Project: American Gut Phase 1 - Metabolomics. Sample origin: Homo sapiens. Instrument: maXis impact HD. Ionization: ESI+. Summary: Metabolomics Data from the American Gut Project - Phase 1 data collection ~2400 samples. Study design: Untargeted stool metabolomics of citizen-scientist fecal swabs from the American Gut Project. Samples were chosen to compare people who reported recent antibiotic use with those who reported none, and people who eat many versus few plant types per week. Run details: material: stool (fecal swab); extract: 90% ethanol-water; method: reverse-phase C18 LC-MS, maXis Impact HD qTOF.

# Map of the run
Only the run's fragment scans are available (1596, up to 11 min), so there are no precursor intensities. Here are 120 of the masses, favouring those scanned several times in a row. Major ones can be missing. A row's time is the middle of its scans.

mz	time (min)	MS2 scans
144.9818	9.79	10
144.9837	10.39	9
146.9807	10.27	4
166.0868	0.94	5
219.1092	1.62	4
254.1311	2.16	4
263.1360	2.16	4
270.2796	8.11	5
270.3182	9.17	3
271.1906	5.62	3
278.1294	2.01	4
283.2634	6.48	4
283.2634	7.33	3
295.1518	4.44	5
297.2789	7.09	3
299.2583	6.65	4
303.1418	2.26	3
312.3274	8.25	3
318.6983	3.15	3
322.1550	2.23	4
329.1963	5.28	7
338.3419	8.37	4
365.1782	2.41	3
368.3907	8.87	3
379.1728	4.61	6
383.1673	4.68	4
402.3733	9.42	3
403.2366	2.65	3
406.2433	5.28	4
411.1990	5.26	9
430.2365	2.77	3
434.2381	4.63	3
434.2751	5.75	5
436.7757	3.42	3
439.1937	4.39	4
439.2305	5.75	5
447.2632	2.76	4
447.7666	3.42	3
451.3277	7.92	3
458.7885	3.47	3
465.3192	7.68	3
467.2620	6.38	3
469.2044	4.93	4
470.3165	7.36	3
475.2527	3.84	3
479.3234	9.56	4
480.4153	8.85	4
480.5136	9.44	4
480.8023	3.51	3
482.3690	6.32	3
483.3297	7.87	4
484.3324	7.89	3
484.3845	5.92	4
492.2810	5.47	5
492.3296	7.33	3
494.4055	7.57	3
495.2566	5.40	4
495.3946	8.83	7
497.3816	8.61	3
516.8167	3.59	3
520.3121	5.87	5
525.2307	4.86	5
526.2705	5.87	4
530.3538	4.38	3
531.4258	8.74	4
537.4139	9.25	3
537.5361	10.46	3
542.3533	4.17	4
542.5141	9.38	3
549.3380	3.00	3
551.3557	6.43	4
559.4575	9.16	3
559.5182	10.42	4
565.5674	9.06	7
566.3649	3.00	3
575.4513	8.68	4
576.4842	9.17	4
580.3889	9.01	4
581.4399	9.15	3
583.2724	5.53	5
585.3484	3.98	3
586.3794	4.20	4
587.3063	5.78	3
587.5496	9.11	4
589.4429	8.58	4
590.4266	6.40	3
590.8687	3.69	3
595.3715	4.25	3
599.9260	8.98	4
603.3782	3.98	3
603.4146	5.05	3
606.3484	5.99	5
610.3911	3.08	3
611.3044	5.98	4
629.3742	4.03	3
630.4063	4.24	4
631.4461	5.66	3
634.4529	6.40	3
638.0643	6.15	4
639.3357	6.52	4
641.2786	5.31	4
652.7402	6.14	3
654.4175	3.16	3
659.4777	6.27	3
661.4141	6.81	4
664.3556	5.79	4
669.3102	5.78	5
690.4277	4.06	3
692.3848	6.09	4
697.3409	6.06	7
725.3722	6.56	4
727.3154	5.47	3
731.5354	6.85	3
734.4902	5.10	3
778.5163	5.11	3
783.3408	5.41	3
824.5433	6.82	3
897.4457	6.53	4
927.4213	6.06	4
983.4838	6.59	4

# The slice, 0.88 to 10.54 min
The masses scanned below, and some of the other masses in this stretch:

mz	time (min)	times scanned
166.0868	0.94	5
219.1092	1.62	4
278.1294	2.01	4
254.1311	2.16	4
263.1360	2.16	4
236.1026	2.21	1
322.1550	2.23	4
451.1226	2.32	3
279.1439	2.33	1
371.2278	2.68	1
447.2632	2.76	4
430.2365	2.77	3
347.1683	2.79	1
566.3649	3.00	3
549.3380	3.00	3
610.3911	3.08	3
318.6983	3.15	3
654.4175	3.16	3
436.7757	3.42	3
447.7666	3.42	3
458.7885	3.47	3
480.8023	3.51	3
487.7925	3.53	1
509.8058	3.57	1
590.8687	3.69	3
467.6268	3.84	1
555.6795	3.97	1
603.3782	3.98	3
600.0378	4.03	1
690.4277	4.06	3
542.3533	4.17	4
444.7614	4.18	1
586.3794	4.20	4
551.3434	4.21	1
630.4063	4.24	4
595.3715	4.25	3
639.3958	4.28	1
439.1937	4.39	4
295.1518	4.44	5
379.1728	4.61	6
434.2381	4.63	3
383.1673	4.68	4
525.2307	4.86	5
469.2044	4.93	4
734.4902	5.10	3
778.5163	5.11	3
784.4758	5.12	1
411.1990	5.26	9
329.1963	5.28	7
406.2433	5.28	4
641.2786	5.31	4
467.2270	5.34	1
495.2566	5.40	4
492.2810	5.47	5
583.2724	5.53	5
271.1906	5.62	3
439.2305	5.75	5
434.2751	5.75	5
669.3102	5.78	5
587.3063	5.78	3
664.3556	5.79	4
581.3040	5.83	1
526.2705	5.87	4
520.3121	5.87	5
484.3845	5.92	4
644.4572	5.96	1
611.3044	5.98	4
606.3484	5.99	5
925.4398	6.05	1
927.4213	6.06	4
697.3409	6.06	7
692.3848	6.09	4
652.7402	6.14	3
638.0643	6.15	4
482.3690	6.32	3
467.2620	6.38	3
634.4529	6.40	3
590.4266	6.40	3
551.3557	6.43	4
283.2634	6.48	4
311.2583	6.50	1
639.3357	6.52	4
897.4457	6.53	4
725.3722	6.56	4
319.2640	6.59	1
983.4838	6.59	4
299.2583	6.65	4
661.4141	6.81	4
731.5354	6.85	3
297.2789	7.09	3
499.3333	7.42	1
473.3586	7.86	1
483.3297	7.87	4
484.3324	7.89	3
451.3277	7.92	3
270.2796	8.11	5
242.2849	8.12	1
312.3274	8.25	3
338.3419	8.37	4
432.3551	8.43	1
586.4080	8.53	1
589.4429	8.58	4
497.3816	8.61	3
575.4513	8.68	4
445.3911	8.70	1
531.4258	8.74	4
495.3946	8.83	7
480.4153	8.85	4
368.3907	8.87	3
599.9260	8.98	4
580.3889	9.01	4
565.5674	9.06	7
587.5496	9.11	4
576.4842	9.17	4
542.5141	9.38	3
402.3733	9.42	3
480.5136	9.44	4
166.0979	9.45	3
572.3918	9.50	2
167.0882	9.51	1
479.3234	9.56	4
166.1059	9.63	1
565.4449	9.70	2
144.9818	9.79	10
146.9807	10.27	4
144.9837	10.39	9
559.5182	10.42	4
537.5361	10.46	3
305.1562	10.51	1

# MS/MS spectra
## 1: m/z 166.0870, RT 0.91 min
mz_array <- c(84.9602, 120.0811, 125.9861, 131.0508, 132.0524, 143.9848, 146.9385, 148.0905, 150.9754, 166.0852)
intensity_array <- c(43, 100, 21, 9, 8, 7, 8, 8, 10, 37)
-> [M+H]+ of C9H11NO2; best candidate, uncertain: Phenylalanine, NC(Cc1ccccc1)C(=O)O. This scan alone may not settle the call.
Peak assignments: 166.0852 = C9H12NO2+ (precursor); 120.0811 = C8H10N+
Possible structures for C9H11NO2 [M+H]+ (probability): Phenylalanine, NC(Cc1ccccc1)C(=O)O, p=69%; other, p=31%

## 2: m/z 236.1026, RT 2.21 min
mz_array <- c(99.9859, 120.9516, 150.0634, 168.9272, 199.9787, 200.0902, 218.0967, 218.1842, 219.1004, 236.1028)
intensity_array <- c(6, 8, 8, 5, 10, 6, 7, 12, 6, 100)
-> Composition C11H14N3O3+; not identified further. This scan alone may not settle the call.

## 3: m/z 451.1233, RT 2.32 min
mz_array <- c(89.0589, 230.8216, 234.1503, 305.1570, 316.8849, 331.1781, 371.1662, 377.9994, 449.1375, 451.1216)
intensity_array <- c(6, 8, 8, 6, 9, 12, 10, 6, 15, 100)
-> Mass differences fit SO3 to 371.1662. By mass alone: 89.0589 C4H9O2+.

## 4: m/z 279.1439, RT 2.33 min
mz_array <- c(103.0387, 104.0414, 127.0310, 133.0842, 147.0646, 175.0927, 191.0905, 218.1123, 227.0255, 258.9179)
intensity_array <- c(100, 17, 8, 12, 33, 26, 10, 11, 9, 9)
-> C12H23O7+; most likely C12H22O7 as [M+H]+. No structure assigned.
Peak assignments: 191.0905 = C8H15O5+; 147.0646 = C6H11O4+; 103.0387 = C4H7O3+

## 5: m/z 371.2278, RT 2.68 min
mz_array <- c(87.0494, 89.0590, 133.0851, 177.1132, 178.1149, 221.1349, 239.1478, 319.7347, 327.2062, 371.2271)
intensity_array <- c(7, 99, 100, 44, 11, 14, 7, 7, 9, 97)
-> Composition C16H35O9+; not identified further. This scan alone may not settle the call.
Peak assignments: 371.2271 = C16H35O9+ (precursor); 239.1478 = C10H23O6+; 89.0590 = C4H9O2+

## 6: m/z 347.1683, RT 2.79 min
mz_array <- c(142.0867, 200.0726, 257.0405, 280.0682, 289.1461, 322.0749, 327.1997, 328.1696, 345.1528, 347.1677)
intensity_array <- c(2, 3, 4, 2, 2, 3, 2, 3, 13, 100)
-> Tentative composition C14H28NaO8+. This ion alone may not settle the call.

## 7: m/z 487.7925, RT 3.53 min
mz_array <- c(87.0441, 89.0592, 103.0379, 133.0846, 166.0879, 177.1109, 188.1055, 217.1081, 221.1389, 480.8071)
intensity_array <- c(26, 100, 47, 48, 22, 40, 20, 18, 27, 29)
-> By mass alone: 103.0379 C4H7O3+, 89.0592 C4H9O2+, 87.0441 C4H7O2+.

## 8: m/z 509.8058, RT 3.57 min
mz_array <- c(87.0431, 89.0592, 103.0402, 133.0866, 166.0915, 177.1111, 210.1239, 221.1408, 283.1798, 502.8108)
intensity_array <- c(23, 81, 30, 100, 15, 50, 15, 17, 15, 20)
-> By mass alone: 89.0592 C4H9O2+, 87.0431 C4H7O2+.

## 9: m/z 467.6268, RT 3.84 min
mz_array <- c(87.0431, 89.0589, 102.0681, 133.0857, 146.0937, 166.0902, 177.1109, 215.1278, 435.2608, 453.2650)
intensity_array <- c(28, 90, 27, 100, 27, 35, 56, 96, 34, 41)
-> By mass alone: 89.0589 C4H9O2+, 87.0431 C4H7O2+.

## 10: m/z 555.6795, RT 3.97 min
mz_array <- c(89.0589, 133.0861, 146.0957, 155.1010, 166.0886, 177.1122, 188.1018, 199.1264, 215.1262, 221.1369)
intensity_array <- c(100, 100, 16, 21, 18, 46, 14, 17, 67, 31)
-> By mass alone: 146.0957 C10H12N+, 89.0589 C4H9O2+.

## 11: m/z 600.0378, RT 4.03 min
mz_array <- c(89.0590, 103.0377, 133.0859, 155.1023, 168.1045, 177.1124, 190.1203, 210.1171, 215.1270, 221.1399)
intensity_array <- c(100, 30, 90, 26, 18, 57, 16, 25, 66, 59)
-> By mass alone: 89.0590 C4H9O2+.

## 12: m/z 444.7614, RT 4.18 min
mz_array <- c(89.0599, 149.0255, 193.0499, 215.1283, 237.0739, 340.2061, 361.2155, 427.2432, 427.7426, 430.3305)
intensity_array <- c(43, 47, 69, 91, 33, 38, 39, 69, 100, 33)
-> By mass alone: 89.0599 C4H9O2+.

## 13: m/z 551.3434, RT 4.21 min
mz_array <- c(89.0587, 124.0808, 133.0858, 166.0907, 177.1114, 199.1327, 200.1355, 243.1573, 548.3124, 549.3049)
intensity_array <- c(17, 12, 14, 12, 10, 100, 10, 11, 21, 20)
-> By mass alone: 89.0587 C4H9O2+.

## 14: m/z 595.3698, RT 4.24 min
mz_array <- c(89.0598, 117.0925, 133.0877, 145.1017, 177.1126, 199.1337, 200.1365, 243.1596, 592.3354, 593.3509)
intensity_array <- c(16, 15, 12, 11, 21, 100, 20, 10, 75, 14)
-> By mass alone: 145.1017 C11H13+, 89.0598 C4H9O2+.

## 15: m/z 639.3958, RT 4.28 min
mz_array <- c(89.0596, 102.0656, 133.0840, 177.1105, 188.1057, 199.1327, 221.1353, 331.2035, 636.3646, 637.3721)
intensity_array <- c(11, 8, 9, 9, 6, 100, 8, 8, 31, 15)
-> By mass alone: 102.0656 C3H8N3O+, 89.0596 C4H9O2+.

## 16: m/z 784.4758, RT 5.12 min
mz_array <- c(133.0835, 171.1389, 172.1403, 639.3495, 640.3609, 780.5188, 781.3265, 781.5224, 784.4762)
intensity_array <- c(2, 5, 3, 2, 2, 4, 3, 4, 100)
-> Tentative composition C36H72NaO16+. The selected precursor is its M+1 isotope peak.

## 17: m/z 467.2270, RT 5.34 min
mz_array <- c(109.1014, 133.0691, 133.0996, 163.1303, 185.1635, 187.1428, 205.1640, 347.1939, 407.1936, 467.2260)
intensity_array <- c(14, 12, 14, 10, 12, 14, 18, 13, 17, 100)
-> By mass alone: 109.1014 C8H13+.

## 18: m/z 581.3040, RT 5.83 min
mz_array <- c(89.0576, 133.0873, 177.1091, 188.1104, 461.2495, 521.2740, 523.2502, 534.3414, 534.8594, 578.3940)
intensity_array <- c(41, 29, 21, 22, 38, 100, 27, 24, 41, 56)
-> Unassigned.

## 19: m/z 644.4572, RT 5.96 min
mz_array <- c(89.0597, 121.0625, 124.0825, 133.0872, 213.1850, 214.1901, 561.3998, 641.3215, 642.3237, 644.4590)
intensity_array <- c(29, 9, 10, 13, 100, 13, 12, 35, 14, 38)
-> Tentative composition C31H66NO12+. This spectrum alone may not be enough to confirm it.
Peak assignments: 644.4590 = C31H66NO12+ (precursor); 561.3998 = C30H57O9+; 213.1850 = C13H25O2+; 89.0597 = C4H9O2+

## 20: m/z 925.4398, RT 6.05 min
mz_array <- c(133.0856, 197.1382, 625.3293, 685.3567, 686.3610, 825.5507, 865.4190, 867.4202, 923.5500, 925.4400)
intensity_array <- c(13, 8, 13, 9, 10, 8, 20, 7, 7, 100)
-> Tentative composition C44H70NaO19+. This scan alone may not settle the call.
Peak assignments: 925.4400 = C44H70NaO19+ (precursor); 686.3610 = C36H55NaO11+•; 625.3293 = C25H53O17+

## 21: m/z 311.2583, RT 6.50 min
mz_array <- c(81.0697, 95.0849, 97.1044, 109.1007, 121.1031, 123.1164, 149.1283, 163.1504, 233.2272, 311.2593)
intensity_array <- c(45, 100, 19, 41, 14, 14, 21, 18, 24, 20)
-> Composition C19H35O3+; not identified further. This scan alone may not settle the call.
Peak assignments: 311.2593 = C19H35O3+ (precursor); 233.2272 = C17H29+; 123.1164 = C9H15+; 109.1007 = C8H13+; 95.0849 = C7H11+; 81.0697 = C6H9+

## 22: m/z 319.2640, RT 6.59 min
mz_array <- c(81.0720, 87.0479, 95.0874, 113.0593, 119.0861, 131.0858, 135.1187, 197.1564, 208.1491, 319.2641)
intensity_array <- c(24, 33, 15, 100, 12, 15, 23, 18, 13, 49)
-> Tentative composition C21H35O2+.
Peak assignments: 319.2641 = C21H35O2+ (precursor); 131.0858 = C10H11+; 119.0861 = C9H11+; 113.0593 = C6H9O2+
Possible structures (probability): 3alpha-hydroxy-5alpha-pregnan-20-one, CC(=O)C1CCC2C3CCC4CC(O)CCC4(C)C3CCC12C as [M+H]+, p=31%; Pregnanetriol, CC(O)C1(O)CCC2C3CCC4CC(O)CCC4(C)C3CCC21C as [M+H-H2O]+, p=8%; CC(=O)OC1CCC2C3CCC4CCCCC4(C)C3CCC12C as [M+H]+, p=7%; other, p=54%

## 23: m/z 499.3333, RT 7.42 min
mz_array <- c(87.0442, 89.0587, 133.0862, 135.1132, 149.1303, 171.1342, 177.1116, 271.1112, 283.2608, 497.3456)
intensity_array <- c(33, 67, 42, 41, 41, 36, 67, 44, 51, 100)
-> By mass alone: 89.0587 C4H9O2+, 87.0442 C4H7O2+.

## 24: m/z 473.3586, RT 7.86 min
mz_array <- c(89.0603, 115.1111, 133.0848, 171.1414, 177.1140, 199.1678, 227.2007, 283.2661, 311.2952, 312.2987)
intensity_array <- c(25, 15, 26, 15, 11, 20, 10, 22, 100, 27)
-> Tentative formulas, best first: C25H49N2O6+ 0.23. By mass alone: 89.0603 C4H9O2+.

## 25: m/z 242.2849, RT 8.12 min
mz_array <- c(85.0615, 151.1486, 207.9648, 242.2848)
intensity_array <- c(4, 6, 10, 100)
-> Tentative composition C16H36N+. This scan alone may not settle the call.

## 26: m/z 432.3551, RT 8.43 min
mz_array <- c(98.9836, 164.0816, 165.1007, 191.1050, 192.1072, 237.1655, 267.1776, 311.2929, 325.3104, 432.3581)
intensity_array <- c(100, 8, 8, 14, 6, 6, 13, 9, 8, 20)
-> Tentative composition C28H47O3+. The selected precursor is its M+1 isotope peak.

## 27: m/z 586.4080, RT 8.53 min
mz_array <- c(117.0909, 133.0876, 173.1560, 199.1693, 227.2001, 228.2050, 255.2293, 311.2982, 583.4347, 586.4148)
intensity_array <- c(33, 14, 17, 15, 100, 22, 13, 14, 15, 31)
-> Not annotated.

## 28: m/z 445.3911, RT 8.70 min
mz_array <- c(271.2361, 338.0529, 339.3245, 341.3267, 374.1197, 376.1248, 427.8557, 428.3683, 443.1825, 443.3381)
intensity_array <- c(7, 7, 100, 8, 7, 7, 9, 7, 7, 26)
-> Tentative composition C26H53O5+. This scan alone may not settle the call.
Peak assignments: 339.3245 = C22H43O2+
Possible structures for C26H52O5 [M+H]+ (probability): 2-[2-(2-hydroxyethoxy)ethoxy]ethyl icosanoate, CCCCCCCCCCCCCCCCCCCC(=O)OCCOCCOCCO, p=8%; CCCCC(CC)CC(CC)(CC(CC)CCCC)C(=O)OCCOCCOCCO, p=3%; other, p=89%

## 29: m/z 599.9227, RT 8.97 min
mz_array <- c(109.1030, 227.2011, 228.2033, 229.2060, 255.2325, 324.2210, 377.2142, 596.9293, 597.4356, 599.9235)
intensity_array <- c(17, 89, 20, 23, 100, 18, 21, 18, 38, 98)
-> Unassigned.

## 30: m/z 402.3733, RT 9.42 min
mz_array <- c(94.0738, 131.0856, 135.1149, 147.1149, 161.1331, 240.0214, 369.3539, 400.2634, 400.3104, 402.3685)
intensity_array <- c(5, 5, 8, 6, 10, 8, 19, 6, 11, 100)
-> By mass alone: 161.1331 C12H17+, 131.0856 C10H11+.

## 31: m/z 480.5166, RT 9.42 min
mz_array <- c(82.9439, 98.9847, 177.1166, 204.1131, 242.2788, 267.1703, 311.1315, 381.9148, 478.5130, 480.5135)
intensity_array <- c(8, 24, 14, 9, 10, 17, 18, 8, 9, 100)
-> Tentative composition C32H66NO+. This scan alone may not settle the call.

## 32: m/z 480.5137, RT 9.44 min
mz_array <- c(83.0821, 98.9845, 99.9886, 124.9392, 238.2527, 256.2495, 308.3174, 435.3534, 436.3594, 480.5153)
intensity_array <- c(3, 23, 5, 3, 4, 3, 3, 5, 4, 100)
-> Tentative composition C32H66NO+. This scan alone may not settle the call.

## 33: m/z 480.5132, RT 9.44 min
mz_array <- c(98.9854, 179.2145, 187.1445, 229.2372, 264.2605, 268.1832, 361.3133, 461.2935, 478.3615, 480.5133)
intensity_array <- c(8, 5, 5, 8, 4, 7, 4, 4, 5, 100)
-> Tentative composition C32H66NO+. This scan alone may not settle the call.

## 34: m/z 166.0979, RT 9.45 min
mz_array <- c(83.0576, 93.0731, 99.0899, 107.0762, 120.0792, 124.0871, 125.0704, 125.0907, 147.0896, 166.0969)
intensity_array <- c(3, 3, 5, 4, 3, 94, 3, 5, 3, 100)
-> C8H12N3O+; most likely C8H11N3O as [M+H]+. No structure assigned. This scan alone may not settle the call.
Peak assignments: 166.0969 = C8H12N3O+ (precursor); 124.0871 = C6H10N3+
Possible structures for C8H11N3O [M+H]+ (probability): N-(4,6-dimethylpyrimidin-2-yl)acetamide, CC(=O)Nc1nc(C)cc(C)n1, p=12%; other, p=88%

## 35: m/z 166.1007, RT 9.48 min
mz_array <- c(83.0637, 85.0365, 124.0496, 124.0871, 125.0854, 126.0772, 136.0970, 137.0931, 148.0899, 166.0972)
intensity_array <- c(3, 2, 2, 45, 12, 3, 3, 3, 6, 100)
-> Mass differences fit H2O to 148.0899.

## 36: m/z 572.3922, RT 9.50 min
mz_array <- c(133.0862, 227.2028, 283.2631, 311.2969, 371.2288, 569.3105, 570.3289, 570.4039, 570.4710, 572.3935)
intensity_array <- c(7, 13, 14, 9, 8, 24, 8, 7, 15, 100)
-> Unassigned.

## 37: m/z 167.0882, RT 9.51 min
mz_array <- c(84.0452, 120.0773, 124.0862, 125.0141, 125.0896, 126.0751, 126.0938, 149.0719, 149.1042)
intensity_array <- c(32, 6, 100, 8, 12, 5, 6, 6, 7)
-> No confident match or formula.

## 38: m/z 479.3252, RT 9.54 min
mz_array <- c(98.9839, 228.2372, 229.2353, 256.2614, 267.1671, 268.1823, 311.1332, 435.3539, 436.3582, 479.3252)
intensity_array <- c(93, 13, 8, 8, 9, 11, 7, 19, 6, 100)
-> Tentative composition C28H44N2NaO3+. This ion alone may not settle the call.
Peak assignments: 479.3252 = C28H44N2NaO3+ (precursor); 268.1823 = C19H24O+•; 267.1671 = C12H24N2NaO3+

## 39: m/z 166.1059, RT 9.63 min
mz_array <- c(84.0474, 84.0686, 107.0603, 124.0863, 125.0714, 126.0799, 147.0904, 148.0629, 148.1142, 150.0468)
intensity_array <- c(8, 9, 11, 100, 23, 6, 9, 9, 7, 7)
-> No annotation.

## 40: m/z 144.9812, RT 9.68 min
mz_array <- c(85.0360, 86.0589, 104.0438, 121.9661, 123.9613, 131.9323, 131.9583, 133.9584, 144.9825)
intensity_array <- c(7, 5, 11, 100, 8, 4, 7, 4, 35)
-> Reads as inorganic or metal-containing ion.

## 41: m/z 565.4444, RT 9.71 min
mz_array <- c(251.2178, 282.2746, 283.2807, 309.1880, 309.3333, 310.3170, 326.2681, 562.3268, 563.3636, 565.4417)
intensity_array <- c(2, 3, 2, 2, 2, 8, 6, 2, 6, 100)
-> Tentative composition C32H62NaO6+. This ion alone may not settle the call.

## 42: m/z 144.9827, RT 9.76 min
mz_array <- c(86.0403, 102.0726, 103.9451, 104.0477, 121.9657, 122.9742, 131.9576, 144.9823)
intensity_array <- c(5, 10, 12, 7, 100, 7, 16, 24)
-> Tentative composition C5H2N2NaS+. This scan alone may not settle the call. Some main peaks are unassigned, so the spectrum may be mixed.

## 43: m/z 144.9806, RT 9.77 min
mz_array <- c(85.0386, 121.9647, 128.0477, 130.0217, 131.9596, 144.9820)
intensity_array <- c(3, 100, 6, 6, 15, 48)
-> Tentative composition C2H7ClO3P+. This scan alone may not settle the call. Some main peaks are unassigned, so the spectrum may be mixed.

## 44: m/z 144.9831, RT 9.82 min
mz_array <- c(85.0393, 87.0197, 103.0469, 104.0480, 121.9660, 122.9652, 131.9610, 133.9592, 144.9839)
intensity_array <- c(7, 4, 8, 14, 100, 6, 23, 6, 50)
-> Reads as inorganic or metal-containing ion.

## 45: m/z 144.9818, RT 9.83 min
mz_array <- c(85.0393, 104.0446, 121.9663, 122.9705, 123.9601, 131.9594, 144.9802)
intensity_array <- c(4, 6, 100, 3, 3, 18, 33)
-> Reads as inorganic or metal-containing ion.

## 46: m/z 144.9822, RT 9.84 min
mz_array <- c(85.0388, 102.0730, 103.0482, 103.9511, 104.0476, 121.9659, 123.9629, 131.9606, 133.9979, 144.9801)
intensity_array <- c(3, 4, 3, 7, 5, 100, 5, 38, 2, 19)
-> Reads as inorganic or metal-containing ion.

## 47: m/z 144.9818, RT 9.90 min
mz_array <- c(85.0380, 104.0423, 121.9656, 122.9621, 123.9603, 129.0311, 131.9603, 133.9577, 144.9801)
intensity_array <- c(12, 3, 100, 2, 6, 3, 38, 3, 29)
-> Reads as inorganic or metal-containing ion.

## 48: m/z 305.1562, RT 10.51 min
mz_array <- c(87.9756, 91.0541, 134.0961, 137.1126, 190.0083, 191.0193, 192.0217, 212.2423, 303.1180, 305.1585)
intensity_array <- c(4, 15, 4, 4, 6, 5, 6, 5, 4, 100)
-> By mass alone: 134.0961 C9H12N+, 91.0541 C7H7+.

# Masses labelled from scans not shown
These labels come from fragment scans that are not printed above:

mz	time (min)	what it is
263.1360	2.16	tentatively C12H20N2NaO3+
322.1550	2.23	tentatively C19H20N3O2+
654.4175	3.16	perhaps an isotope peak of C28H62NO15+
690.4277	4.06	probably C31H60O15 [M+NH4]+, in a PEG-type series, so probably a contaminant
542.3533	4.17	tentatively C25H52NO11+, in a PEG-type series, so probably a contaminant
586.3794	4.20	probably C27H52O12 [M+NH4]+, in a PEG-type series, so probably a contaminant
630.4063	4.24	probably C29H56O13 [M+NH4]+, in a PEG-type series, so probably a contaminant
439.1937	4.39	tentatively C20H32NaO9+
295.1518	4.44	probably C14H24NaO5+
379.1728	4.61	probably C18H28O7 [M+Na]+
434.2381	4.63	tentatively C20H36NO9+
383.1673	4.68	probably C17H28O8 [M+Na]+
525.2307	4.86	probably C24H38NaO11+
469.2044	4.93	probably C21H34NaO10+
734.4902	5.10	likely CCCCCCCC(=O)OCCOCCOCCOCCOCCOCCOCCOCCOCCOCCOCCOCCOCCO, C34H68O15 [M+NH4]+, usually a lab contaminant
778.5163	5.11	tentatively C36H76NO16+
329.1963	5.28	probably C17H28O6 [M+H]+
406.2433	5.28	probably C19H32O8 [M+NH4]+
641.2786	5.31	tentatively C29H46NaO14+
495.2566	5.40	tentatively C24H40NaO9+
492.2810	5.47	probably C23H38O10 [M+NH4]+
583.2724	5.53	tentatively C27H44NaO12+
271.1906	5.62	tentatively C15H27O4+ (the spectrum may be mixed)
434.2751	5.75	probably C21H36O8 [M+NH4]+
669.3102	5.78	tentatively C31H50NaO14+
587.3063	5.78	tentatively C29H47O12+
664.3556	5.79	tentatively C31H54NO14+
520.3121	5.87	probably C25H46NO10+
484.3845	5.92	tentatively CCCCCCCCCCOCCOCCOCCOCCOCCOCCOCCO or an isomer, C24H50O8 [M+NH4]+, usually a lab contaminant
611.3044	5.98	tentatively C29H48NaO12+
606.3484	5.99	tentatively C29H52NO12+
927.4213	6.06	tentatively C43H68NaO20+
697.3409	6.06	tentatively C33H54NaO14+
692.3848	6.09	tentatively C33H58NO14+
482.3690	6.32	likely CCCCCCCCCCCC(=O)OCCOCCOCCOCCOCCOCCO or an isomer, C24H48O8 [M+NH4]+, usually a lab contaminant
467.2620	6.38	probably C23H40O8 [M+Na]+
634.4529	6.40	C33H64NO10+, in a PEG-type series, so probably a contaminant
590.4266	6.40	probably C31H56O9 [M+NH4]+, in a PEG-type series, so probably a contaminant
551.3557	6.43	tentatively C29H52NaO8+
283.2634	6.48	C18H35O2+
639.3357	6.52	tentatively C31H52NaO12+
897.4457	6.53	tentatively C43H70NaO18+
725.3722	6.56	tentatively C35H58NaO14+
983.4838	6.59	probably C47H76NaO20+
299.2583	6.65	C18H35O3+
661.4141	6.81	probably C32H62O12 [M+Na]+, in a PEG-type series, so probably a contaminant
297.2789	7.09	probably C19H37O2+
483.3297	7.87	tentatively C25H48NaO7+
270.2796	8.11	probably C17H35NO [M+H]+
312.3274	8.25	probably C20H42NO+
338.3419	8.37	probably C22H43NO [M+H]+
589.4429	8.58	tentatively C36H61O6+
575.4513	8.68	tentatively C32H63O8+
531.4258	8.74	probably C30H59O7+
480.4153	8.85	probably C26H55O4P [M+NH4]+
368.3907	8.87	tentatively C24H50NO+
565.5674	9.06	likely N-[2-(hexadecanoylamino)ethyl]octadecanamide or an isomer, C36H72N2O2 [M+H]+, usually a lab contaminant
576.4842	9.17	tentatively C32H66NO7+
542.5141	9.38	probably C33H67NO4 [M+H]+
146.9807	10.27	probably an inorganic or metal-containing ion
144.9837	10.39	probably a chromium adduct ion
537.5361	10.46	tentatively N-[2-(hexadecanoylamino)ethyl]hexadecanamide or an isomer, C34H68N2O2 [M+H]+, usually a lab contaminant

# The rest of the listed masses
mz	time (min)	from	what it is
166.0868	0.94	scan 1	tentatively Phenylalanine, C9H11NO2 [M+H]+
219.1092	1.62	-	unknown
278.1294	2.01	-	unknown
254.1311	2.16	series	probably a PEG-type polymer or detergent, one of a series with steps of C2H4O
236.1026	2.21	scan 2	probably C11H14N3O3+
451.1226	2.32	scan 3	unknown
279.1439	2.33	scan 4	probably C12H22O7 [M+H]+
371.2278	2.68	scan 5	probably C16H35O9+
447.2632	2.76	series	probably a PEG-type polymer or detergent, one of a series with steps of C2H4O
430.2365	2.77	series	probably a PEG-type polymer or detergent, one of a series with steps of C2H4O
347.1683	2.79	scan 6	tentatively C14H28NaO8+
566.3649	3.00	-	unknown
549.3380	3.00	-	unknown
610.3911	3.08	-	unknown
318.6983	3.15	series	probably a PEG-type polymer or detergent, one of a series with steps of C2H4O
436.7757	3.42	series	probably a PEG-type polymer or detergent, one of a series with steps of C2H4O
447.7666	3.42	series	probably a PEG-type polymer or detergent, one of a series with steps of C2H4O
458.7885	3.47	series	probably a PEG-type polymer or detergent, one of a series with steps of C2H4O
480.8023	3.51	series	probably a PEG-type polymer or detergent, one of a series with steps of C2H4O
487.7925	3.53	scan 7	unknown
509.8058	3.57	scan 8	unknown
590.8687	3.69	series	probably a PEG-type polymer or detergent, one of a series with steps of C2H4O
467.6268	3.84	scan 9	unknown
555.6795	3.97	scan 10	unknown
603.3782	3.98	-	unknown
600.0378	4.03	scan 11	unknown
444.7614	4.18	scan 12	unknown
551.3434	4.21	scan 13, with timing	probably [M+H-H2O]+ of the molecule that gives 586.3794 (C27H52O12), in a PEG-type series, so probably a contaminant
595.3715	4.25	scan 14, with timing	probably [M+H-H2O]+ of the molecule that gives 630.4063 (C29H56O13), in a PEG-type series, so probably a contaminant
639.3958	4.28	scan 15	unknown
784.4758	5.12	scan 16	perhaps an isotope peak of C36H72NaO16+
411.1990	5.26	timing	probably [M+Na]+ of the molecule that gives 406.2433 (C19H32O8)
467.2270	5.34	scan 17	unknown
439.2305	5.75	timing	probably [M+Na]+ of the molecule that gives 434.2751 (C21H36O8)
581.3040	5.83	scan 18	unknown
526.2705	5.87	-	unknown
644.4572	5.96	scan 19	tentatively C31H66NO12+
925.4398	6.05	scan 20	tentatively C44H70NaO19+
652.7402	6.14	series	probably a PEG-type polymer or detergent, one of a series with steps of C2H4O
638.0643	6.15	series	probably a PEG-type polymer or detergent, one of a series with steps of C2H4O
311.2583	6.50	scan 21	probably C19H35O3+
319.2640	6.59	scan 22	tentatively C21H35O2+
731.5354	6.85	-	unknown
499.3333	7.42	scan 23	unknown
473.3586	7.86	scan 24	unknown
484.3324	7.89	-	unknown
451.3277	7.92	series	probably a PEG-type polymer or detergent, one of a series with steps of C2H4O
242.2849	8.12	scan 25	tentatively C16H36N+
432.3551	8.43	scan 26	perhaps an isotope peak of C28H47O3+
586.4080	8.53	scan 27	unknown
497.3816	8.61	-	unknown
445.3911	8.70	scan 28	tentatively C26H53O5+
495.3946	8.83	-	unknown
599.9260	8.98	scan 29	unknown
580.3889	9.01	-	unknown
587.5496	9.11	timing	probably [M+Na]+ of the molecule that gives 565.5674 (likely N-[2-(hexadecanoylamino)ethyl]octadecanamide or an isomer), usually a lab contaminant
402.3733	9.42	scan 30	unknown
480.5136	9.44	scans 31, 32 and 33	tentatively C32H66NO+
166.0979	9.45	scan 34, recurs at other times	probably C8H11N3O [M+H]+ (perhaps background, or a peak's tail)
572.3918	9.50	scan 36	unknown
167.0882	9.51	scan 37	unknown
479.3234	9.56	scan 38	tentatively C28H44N2NaO3+
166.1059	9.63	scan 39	unknown
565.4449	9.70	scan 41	tentatively C32H62NaO6+
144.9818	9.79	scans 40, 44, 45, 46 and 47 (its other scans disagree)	probably an inorganic or metal-containing ion
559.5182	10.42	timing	probably [M+Na]+ of the molecule that gives 537.5361 (tentatively N-[2-(hexadecanoylamino)ethyl]hexadecanamide or an isomer), usually a lab contaminant
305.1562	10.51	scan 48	unknown

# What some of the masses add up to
- At 4.20 min, 2 masses probably come from one molecule, C27H52O12, in a PEG-type series, so probably a contaminant: 586.3794 [M+NH4]+ and 551.3434 [M+H-H2O]+.
- At 4.24 min, 2 masses probably come from one molecule, C29H56O13, in a PEG-type series, so probably a contaminant: 630.4063 [M+NH4]+ and 595.3715 [M+H-H2O]+.
- At 5.28 min, 2 masses probably come from one molecule, C19H32O8: 406.2433 [M+NH4]+ and 411.1990 [M+Na]+.
- At 5.75 min, 2 masses probably come from one molecule, C21H36O8: 434.2751 [M+NH4]+ and 439.2305 [M+Na]+.
- At 9.06 min, 2 masses probably come from one molecule, likely N-[2-(hexadecanoylamino)ethyl]octadecanamide or an isomer (C36H72N2O2), usually a lab contaminant: 565.5674 [M+H]+ and 587.5496 [M+Na]+.
- At 10.46 min, 2 masses probably come from one molecule, tentatively N-[2-(hexadecanoylamino)ethyl]hexadecanamide or an isomer (C34H68N2O2), usually a lab contaminant: 537.5361 [M+H]+ and 559.5182 [M+Na]+.